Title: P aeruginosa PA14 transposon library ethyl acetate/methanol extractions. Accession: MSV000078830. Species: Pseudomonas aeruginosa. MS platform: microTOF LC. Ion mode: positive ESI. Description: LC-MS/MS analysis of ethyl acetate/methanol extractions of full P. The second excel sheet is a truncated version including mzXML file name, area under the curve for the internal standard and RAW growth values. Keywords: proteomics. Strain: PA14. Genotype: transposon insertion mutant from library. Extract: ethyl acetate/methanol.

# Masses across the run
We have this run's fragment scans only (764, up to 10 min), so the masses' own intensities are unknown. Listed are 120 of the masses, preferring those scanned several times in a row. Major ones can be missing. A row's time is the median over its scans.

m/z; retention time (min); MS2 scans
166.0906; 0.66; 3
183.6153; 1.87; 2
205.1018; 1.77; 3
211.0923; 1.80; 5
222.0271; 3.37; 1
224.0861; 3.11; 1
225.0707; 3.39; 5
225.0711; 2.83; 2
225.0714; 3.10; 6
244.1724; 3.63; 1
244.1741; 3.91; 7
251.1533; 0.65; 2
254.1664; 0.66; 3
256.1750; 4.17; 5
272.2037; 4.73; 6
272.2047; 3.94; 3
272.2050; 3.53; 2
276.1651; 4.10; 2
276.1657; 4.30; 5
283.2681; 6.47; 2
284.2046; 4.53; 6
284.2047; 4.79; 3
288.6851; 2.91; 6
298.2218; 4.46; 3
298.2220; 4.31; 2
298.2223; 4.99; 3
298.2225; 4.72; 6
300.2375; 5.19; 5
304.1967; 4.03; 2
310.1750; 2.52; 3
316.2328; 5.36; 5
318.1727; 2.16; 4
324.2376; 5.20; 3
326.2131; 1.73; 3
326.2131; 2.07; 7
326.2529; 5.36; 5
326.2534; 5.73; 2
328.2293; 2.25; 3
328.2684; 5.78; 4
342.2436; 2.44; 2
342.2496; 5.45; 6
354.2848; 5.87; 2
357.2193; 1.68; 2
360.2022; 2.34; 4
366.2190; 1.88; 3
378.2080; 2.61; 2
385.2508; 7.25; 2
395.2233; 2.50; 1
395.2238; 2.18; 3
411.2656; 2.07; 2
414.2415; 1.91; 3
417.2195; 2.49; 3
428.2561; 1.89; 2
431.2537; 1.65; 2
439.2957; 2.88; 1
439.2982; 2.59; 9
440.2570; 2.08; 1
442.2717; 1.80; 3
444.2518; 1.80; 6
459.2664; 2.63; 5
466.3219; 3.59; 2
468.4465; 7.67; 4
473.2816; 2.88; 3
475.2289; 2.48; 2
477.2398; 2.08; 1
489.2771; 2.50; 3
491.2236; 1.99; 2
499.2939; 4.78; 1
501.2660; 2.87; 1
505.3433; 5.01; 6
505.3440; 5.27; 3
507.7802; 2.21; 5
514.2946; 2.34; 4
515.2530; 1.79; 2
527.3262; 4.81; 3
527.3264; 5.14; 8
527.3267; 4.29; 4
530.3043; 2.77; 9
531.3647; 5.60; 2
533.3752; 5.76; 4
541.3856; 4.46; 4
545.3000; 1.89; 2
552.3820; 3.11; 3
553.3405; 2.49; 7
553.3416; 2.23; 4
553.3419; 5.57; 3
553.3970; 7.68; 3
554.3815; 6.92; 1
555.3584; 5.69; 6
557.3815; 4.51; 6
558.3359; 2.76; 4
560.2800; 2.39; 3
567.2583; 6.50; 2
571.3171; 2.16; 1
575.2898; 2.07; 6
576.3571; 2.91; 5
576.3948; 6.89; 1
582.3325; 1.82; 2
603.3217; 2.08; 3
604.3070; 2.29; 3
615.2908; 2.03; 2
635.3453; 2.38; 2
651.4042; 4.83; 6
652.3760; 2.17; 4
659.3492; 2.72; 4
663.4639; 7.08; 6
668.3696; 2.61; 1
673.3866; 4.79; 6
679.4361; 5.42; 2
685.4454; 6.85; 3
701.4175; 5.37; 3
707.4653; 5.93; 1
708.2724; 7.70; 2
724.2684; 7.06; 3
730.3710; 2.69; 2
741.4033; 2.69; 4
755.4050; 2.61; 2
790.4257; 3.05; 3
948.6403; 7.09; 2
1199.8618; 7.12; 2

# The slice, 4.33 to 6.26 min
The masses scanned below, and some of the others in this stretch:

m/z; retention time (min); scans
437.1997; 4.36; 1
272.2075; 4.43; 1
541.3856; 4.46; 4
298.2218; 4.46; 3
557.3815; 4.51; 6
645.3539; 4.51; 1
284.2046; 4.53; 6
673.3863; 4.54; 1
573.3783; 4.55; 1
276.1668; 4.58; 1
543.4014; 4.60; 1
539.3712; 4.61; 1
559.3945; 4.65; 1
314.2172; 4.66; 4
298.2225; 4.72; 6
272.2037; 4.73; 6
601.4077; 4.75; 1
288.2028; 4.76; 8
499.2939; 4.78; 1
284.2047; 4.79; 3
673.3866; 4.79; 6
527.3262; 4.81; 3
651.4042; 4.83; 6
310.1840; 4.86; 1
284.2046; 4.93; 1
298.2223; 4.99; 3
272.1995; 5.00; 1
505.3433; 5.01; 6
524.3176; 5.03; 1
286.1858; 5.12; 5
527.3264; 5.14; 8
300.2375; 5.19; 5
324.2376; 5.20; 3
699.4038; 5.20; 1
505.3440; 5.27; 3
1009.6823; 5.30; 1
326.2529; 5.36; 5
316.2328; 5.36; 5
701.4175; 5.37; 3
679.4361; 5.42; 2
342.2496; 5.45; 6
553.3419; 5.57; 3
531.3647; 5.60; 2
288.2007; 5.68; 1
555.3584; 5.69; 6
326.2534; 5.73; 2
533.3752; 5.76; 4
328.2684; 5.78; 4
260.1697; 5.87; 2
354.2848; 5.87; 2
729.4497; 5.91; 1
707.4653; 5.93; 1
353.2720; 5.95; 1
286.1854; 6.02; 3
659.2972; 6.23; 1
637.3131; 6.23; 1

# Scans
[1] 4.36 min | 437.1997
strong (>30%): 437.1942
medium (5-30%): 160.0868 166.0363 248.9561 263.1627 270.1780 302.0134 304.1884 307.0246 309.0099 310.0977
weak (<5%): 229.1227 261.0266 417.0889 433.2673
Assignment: Best ion formula, uncertain: C24H30NaO6+. Another ion of the same compound would help confirm this.

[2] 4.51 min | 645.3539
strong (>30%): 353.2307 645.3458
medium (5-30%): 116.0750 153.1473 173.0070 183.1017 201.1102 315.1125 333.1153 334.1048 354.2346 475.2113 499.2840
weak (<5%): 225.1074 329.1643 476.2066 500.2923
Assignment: Best ion formula, uncertain: C30H54NaO13+. A better scan would help confirm this.
Peaks: 183.1017 C10H15O3+ | 225.1074 C10H18NaO4+ | 475.2113 C20H36NaO11+ | 499.2840 C24H44NaO9+ | 645.3458 C30H54NaO13+ precursor
Chance of each structure for C30H54O13 [M+Na]+: CCCCCCCC(CC(=O)O)OC(=O)CC(CCCCC)OC1OC(C)C(O)C(O)C1OC1OC(C)C(O)C(O)C1O 21% | CCCCCCCC(CC(=O)OC(CCCCC)CC(=O)O)OC1OC(C)C(O)C(O)C1OC1OC(C)C(O)C(O)C1O 3% | none of these 76%

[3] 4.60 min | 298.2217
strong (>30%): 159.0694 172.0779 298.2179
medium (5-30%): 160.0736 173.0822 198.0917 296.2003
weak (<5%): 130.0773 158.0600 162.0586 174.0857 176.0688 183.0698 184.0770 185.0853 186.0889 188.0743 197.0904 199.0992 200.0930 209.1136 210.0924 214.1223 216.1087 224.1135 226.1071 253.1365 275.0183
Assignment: Tentatively CCCCCCCCC=CCc1cc(=O)c2ccccc2[nH]1 or a related isomer (C20H27NO, [M+H]+).

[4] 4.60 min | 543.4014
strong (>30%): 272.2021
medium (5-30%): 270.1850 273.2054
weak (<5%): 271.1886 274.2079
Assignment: Best ion formula, uncertain: C36H51N2O2+.
Peaks: 270.1850 C18H24NO+ | 272.2021 C18H26NO+

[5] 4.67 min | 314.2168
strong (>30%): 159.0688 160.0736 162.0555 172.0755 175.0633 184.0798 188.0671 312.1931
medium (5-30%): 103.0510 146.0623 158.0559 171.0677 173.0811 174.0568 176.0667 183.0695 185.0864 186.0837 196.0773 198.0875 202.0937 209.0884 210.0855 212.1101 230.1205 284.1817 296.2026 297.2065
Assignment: Likely formula C20H27NO2 ([M+H]+, ion C20H28NO2+).

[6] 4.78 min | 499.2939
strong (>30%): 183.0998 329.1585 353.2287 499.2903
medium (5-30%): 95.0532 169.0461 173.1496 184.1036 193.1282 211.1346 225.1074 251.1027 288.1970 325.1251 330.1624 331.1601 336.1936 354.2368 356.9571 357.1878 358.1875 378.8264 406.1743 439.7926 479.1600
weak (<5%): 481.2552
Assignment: Likely formula C24H44O9 ([M+Na]+, ion C24H44NaO9+). A better scan would help confirm this.
Peaks: 169.0461 C6H10NaO4+ | 211.1346 C12H19O3+ | 225.1074 C10H18NaO4+ | 325.1251 C14H22NaO7+ | 353.2287 C18H34NaO5+ | 499.2903 C24H44NaO9+ precursor
Chance of each structure for C24H44O9 [M+Na]+: CCCCCCCC(CC(=O)O)OC(=O)CC(CCCCC)OC1OC(C)C(O)C(O)C1O 20% | none of these 80%

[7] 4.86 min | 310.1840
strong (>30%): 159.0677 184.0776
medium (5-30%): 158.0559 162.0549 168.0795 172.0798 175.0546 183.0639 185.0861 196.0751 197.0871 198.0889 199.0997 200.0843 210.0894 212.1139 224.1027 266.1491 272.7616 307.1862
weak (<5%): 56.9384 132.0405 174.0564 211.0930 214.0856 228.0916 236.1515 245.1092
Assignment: Best ion formula, uncertain: C20H24NO2+. A better scan would help confirm this.
Peaks: 162.0549 C9H8NO2+ | 168.0795 C12H10N+ | 174.0564 C10H8NO2+ | 184.0776 C12H10NO+ | 196.0751 C13H10NO+ | 210.0894 C14H12NO+ | 214.0856 C13H12NO2+ loss of C7H12

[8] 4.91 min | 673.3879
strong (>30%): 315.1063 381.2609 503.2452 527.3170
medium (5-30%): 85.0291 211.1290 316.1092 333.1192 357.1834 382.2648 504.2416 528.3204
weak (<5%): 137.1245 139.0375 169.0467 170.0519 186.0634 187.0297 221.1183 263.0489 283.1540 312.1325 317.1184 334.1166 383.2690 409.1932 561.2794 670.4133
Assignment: Tentatively Rha-Rha-C10-C10, CCCCCCCC(CC(=O)O)OC(=O)CC(CCCCCCC)OC1OC(C)C(O)C(O)C1OC1OC(C)C(O)C(O)C1O or a related isomer (C32H58O13, [M+Na]+). Likely class: Fatty Acyls.
Peaks: 85.0291 C4H5O2+ | 211.1290 C10H20NaO3+ | 221.1183 C13H17O3+ | 527.3170 C26H48NaO9+

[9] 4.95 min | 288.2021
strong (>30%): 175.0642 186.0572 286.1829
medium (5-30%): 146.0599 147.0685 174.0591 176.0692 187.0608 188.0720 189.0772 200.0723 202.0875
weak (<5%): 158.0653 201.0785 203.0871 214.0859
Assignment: Reads as calcium adduct ion (CaC17H30N+).

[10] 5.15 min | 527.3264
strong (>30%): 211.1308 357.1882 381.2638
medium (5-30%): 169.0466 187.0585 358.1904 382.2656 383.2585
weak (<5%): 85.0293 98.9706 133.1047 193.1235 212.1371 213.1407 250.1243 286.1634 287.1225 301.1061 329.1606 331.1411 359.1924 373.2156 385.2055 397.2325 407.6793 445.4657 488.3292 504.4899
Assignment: Likely Rha-C10-C10, CCCCCCCC(CC(=O)O)OC(=O)CC(CCCCCCC)OC1OC(C)C(O)C(O)C1O or a close isomer (C26H48O9, [M+Na]+).
Peaks: 169.0466 C6H10NaO4+ | 331.1411 C15H23O8+

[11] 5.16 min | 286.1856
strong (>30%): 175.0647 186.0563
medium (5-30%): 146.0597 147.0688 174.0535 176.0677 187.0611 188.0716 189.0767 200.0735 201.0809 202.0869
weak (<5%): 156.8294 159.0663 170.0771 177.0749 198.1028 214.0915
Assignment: Reads as calcium adduct ion (CaC15H29NNa+).

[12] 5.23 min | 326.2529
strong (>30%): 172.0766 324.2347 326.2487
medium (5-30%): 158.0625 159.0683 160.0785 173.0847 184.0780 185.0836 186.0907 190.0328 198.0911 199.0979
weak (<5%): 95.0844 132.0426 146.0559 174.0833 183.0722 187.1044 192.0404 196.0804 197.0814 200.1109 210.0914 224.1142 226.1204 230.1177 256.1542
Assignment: Likely formula C22H31NO ([M+H]+, ion C22H32NO+).
Peaks: 132.0426 C8H6NO+ | 172.0766 C11H10NO+ | 186.0907 C12H12NO+ | 198.0911 C13H12NO+ | 226.1204 C15H16NO+ | 326.2487 C22H32NO+ precursor
Chance of each structure for C22H31NO [M+H]+: 3-[(E)-dodec-1-enyl]-2-methyl-1H-quinolin-4-one, CCCCCCCCCCC=Cc1c(C)[nH]c2ccccc2c1=O 14% | 2-[(E)-tridec-4-enyl]-1H-quinolin-4-one, CCCCCCCCC=CCCCc1cc(=O)c2ccccc2[nH]1 7% | 2-[(Z)-dodec-5-enyl]-1-methylquinolin-4-one, CCCCCCC=CCCCCc1cc(=O)c2ccccc2n1C 5% | 2-[(E)-dodec-1-enyl]-1-methylquinolin-4-one, CCCCCCCCCCC=Cc1cc(=O)c2ccccc2n1C 4% | 1-ethyl-2-[(E)-undec-1-enyl]quinolin-4-one, CCCCCCCCCC=Cc1cc(=O)c2ccccc2n1CC 3% | none of these 67%

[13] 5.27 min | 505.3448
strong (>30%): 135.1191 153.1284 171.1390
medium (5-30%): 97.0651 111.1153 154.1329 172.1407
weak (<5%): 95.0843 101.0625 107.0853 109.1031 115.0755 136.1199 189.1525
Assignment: Likely Rha-C10-C10, CCCCCCCC(CC(=O)O)OC(=O)CC(CCCCCCC)OC1OC(C)C(O)C(O)C1O or a close isomer (C26H48O9, [M+H]+). Likely class: Fatty Acyls.
Peaks: 97.0651 C6H9O+ | 111.1153 C8H15+ | 153.1284 C10H17O+ | 171.1390 C10H19O2+

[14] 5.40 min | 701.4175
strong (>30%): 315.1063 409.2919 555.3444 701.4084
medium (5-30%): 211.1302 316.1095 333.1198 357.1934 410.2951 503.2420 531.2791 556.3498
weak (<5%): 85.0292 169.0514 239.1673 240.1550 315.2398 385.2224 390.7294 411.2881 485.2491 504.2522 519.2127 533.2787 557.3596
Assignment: Tentatively CCCCCCCCCC(CC(=O)O)OC(=O)CC(CCCCCCC)OC1OC(C)C(O)C(O)C1OC1OC(C)C(O)C(O)C1O or a related isomer (C34H62O13, [M+Na]+). Likely class: Fatty Acyls.
Peaks: 211.1302 C10H20NaO3+ | 333.1198 C14H21O9+ | 357.1934 C18H29O7+ | 503.2420 C22H40NaO11+ | 555.3444 C28H52NaO9+ | 701.4084 C34H62NaO13+ precursor
Chance of each structure for C34H62O13 [M+Na]+: CCCCCCCCCC(CC(=O)O)OC(=O)CC(CCCCCCC)OC1OC(C)C(O)C(O)C1OC1OC(C)C(O)C(O)C1O 38% | none of these 62%

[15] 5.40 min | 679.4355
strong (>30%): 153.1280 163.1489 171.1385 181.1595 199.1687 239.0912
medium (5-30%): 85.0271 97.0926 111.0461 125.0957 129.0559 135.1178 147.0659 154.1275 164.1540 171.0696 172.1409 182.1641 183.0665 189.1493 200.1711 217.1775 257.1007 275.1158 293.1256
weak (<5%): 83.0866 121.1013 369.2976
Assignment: Appears at about the same time as scan 14, and the two masses fit one molecule, C34H62O13, as [M+Na]+ there and [M+H]+ here. Tentatively CCCCCCCCCC(CC(=O)O)OC(=O)CC(CCCCCCC)OC1OC(C)C(O)C(O)C1OC1OC(C)C(O)C(O)C1O or a related isomer (C34H62O13, [M+H]+). Likely class: Fatty Acyls.
Peaks: 83.0866 C6H11+ | 85.0271 C4H5O2+ | 121.1013 C9H13+ | 125.0957 C8H13O+ | 129.0559 C6H9O3+ | 135.1178 C10H15+ | 147.0659 C6H11O4+ | 153.1280 C10H17O+ | 163.1489 C12H19+ | 171.1385 C10H19O2+ | 181.1595 C12H21O+ | 183.0665 C9H11O4+ | 189.1493 C10H21O3+ | 199.1687 C12H23O2+ | 217.1775 C12H25O3+ | 239.0912 C12H15O5+ | 257.1007 C12H17O6+ | 275.1158 C12H19O7+ | 293.1256 C12H21O8+ | 369.2976 C22H41O4+
Chance of each structure for C34H62O13 [M+H]+: CCCCCCCCCC(CC(=O)O)OC(=O)CC(CCCCCCC)OC1OC(C)C(O)C(O)C1OC1OC(C)C(O)C(O)C1O 16% | CCCCCCCCCC(CC(=O)OC(CCCCCCC)CC(=O)O)OC1OC(C)C(O)C(O)C1OC1OC(C)C(O)C(O)C1O 14% | CCCCCCCCCC(CC(=O)O)OC(=O)CC(CCCCCCC)OC1OC(C)C(O)C(OC2OC(C)C(O)C(O)C2O)C1O 4% | none of these 66%

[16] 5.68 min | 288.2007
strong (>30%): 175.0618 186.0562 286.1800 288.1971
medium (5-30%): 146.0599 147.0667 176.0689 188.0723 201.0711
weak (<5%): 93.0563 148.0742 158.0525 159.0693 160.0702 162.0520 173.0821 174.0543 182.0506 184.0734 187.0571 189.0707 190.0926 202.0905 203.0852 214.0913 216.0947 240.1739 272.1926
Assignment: Ion formula C18H26NO2+; adduct and structure open.

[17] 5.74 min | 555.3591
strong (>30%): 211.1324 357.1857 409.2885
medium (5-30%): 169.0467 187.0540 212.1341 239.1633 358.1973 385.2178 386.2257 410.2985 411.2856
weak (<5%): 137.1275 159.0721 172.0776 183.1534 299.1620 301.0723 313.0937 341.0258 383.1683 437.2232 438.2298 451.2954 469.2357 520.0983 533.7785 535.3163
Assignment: Tentatively CCCCCCCCCC(CC(=O)O)OC(=O)CC(CCCCCCC)OC1OC(C)C(O)C(O)C1O or a related isomer (C28H52O9, [M+Na]+). Likely class: Fatty Acyls.
Peaks: 169.0467 C6H10NaO4+ | 357.1857 C16H30NaO7+ | 409.2885 C22H42NaO5+
Chance of each structure for C28H52O9 [M+Na]+: CCCCCCCCCC(CC(=O)O)OC(=O)CC(CCCCCCC)OC1OC(C)C(O)C(O)C1O 40% | CCCCCCCCCC(CC(=O)OC(CCCCCCC)CC(=O)O)OC1OC(C)C(O)C(O)C1O 15% | none of these 45%

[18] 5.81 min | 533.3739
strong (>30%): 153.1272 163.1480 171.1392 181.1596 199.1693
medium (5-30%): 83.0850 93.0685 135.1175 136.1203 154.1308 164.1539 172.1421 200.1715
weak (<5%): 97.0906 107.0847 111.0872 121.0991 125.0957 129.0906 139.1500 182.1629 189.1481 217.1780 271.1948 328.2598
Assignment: Elutes with scan 17, and the two masses fit one molecule, C28H52O9, as [M+Na]+ there and [M+H]+ here. From this scan alone: Tentatively CCCCCCCCCC(CC(=O)OC(CCCCCCC)CC(=O)O)OC1OC(C)C(O)C(O)C1O or a related isomer (C28H52O9, [M+H]+). Likely class: Fatty Acyls.
Peaks: 83.0850 C6H11+ | 93.0685 C7H9+ | 135.1175 C10H15+ | 153.1272 C10H17O+ | 163.1480 C12H19+ | 171.1392 C10H19O2+ | 181.1596 C12H21O+ | 199.1693 C12H23O2+
Chance of each structure for C28H52O9 [M+H]+: CCCCCCCCCC(CC(=O)OC(CCCCCCC)CC(=O)O)OC1OC(C)C(O)C(O)C1O 26% | CCCCCCCCCC(CC(=O)O)OC(=O)CC(CCCCCCC)OC1OC(C)C(O)C(O)C1O 18% | none of these 56%

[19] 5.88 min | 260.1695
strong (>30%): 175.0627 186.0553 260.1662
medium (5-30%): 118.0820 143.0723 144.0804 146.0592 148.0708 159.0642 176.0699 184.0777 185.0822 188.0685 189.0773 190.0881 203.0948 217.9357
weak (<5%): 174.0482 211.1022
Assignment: Reads as calcium adduct ion (CaC15H26N+). A better scan would help confirm this.

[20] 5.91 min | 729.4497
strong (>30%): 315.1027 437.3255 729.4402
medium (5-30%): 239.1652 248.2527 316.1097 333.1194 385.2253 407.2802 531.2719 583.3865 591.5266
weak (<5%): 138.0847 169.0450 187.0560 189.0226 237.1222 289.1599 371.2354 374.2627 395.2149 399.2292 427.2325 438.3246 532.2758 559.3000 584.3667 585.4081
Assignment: Likely formula C36H66O13 ([M+Na]+, ion C36H66NaO13+). A better scan would help confirm this.
Peaks: 239.1652 C14H23O3+ | 385.2253 C20H33O7+ | 531.2719 C24H44NaO11+ | 729.4402 C36H66NaO13+ precursor
Chance of each structure for C36H66O13 [M+Na]+: CCCCCCCCCCCC(CC(=O)OC(CCCCCCC)CC(=O)O)OC1OC(C)C(O)C(O)C1OC1OC(C)C(O)C(O)C1O (in silico) 14% | none of these 86%

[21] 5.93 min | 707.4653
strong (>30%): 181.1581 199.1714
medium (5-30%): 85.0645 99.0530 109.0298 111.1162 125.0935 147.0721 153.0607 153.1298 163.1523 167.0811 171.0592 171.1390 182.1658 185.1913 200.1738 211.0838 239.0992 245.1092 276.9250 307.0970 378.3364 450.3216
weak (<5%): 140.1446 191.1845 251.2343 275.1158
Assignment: Appears at about the same time as scan 20, and the two masses fit one molecule, C36H66O13, as [M+Na]+ there and [M+H]+ here. The ion is then C36H67O13+.
Peaks: 85.0645 C5H9O+ | 109.0298 C6H5O2+ | 111.1162 C8H15+ | 171.1390 C10H19O2+ | 181.1581 C12H21O+ | 185.1913 C12H25O+ | 199.1714 C12H23O2+ | 251.2343 C17H31O+ | 275.1158 C12H19O7+ | 307.0970 C19H15O4+

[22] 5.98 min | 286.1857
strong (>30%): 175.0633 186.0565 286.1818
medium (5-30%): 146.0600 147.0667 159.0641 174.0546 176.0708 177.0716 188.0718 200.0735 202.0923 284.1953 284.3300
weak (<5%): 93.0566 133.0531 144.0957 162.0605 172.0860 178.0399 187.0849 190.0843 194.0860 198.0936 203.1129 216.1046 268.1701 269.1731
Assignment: Reads as calcium adduct ion (CaC17H28N+).

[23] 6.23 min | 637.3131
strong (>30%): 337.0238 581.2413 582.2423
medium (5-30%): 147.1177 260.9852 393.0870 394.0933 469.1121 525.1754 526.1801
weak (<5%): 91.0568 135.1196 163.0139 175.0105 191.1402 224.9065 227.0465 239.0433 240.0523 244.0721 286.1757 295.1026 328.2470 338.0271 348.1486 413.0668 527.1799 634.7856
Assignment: Best ion formula, uncertain: C33H51O8P2+.
Peaks: 147.1177 C11H15+ | 260.9852 C12H7O3P2+ | 393.0870 C15H23O8P2+ | 469.1121 C21H27O8P2+ | 525.1754 C25H35O8P2+ | 581.2413 C29H43O8P2+ loss of C4H8
Chance of each structure for C33H50O8P2 [M+H]+: CC(C)(C)c1ccc(OP2(=O)OCC3(CO2)COP(=O)(Oc2ccc(C(C)(C)C)cc2C(C)(C)C)OC3)c(C(C)(C)C)c1 47% | none of these 53%

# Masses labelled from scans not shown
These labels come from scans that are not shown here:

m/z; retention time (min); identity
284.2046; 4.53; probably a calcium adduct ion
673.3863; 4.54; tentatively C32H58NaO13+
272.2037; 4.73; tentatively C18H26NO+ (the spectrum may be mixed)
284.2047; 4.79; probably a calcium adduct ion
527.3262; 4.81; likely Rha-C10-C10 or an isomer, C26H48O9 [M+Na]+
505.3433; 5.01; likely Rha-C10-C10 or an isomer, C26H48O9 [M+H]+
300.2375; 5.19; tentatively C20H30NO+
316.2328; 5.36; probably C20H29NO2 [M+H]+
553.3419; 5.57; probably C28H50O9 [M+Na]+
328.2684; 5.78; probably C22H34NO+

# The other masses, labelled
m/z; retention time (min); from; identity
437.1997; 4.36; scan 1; tentatively C24H30NaO6+
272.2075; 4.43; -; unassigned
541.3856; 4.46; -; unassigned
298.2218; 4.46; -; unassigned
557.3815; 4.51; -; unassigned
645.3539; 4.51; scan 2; tentatively C30H54NaO13+
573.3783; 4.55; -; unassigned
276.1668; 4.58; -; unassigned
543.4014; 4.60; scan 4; tentatively C36H51N2O2+
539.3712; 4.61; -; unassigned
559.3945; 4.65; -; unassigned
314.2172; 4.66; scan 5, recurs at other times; probably C20H27NO2 [M+H]+ (perhaps background, or a peak's tail)
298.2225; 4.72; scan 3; tentatively CCCCCCCCC=CCc1cc(=O)c2ccccc2[nH]1 or an isomer, C20H27NO [M+H]+
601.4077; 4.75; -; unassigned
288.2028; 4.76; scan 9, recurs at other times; probably a calcium adduct ion (perhaps background, or a peak's tail)
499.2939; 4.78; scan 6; probably C24H44O9 [M+Na]+
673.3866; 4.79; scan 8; tentatively Rha-Rha-C10-C10 or an isomer, C32H58O13 [M+Na]+
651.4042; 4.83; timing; probably [M+H]+ of the molecule that gives 673.3866 (tentatively Rha-Rha-C10-C10 or an isomer)
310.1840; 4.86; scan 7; tentatively C20H24NO2+
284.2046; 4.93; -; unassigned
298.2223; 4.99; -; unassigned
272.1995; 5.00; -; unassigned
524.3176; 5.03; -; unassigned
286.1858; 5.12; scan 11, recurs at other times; probably a calcium adduct ion (perhaps background, or a peak's tail)
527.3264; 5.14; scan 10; likely Rha-C10-C10 or an isomer, C26H48O9 [M+Na]+
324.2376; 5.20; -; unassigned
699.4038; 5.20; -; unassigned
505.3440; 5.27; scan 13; likely Rha-C10-C10 or an isomer, C26H48O9 [M+H]+
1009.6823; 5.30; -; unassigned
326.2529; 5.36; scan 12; probably C22H31NO [M+H]+
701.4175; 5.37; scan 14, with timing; probably [M+Na]+ of the molecule that gives 679.4361 (C34H62O13)
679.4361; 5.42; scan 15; tentatively CCCCCCCCCC(CC(=O)O)OC(=O)CC(CCCCCCC)OC1OC(C)C(O)C(O)C1OC1OC(C)C(O)C(O)C1O or an isomer, C34H62O13 [M+H]+
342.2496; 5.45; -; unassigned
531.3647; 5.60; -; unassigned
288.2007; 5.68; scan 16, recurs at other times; probably C18H26NO2+ (perhaps background, or a peak's tail)
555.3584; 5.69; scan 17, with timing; tentatively CCCCCCCCCC(CC(=O)O)OC(=O)CC(CCCCCCC)OC1OC(C)C(O)C(O)C1O or an isomer, C28H52O9 [M+Na]+, though it may just be [M+Na]+ of the molecule that gives 533.3752 (C28H52O9)
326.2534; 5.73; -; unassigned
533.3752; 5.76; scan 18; tentatively CCCCCCCCCC(CC(=O)OC(CCCCCCC)CC(=O)O)OC1OC(C)C(O)C(O)C1O or an isomer, C28H52O9 [M+H]+
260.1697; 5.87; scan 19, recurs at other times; probably a calcium adduct ion (perhaps background, or a peak's tail)
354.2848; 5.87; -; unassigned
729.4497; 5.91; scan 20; probably C36H66O13 [M+Na]+
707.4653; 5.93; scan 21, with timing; probably [M+H]+ of the molecule that gives 729.4497 (C36H66O13)
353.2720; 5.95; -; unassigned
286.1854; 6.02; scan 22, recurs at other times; probably a calcium adduct ion (perhaps background, or a peak's tail)
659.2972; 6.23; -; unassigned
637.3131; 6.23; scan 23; tentatively C33H51O8P2+

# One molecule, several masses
- At 4.79 min, 2 masses probably come from one molecule, tentatively Rha-Rha-C10-C10 or an isomer (C32H58O13): 673.3866 [M+Na]+ and 651.4042 [M+H]+.
- At 5.42 min, 2 masses probably come from one molecule, tentatively CCCCCCCCCC(CC(=O)O)OC(=O)CC(CCCCCCC)OC1OC(C)C(O)C(O)C1OC1OC(C)C(O)C(O)C1O or an isomer (C34H62O13): 679.4361 [M+H]+ and 701.4175 [M+Na]+.
- At 5.91 min, 2 masses probably come from one molecule, C36H66O13: 729.4497 [M+Na]+ and 707.4653 [M+H]+.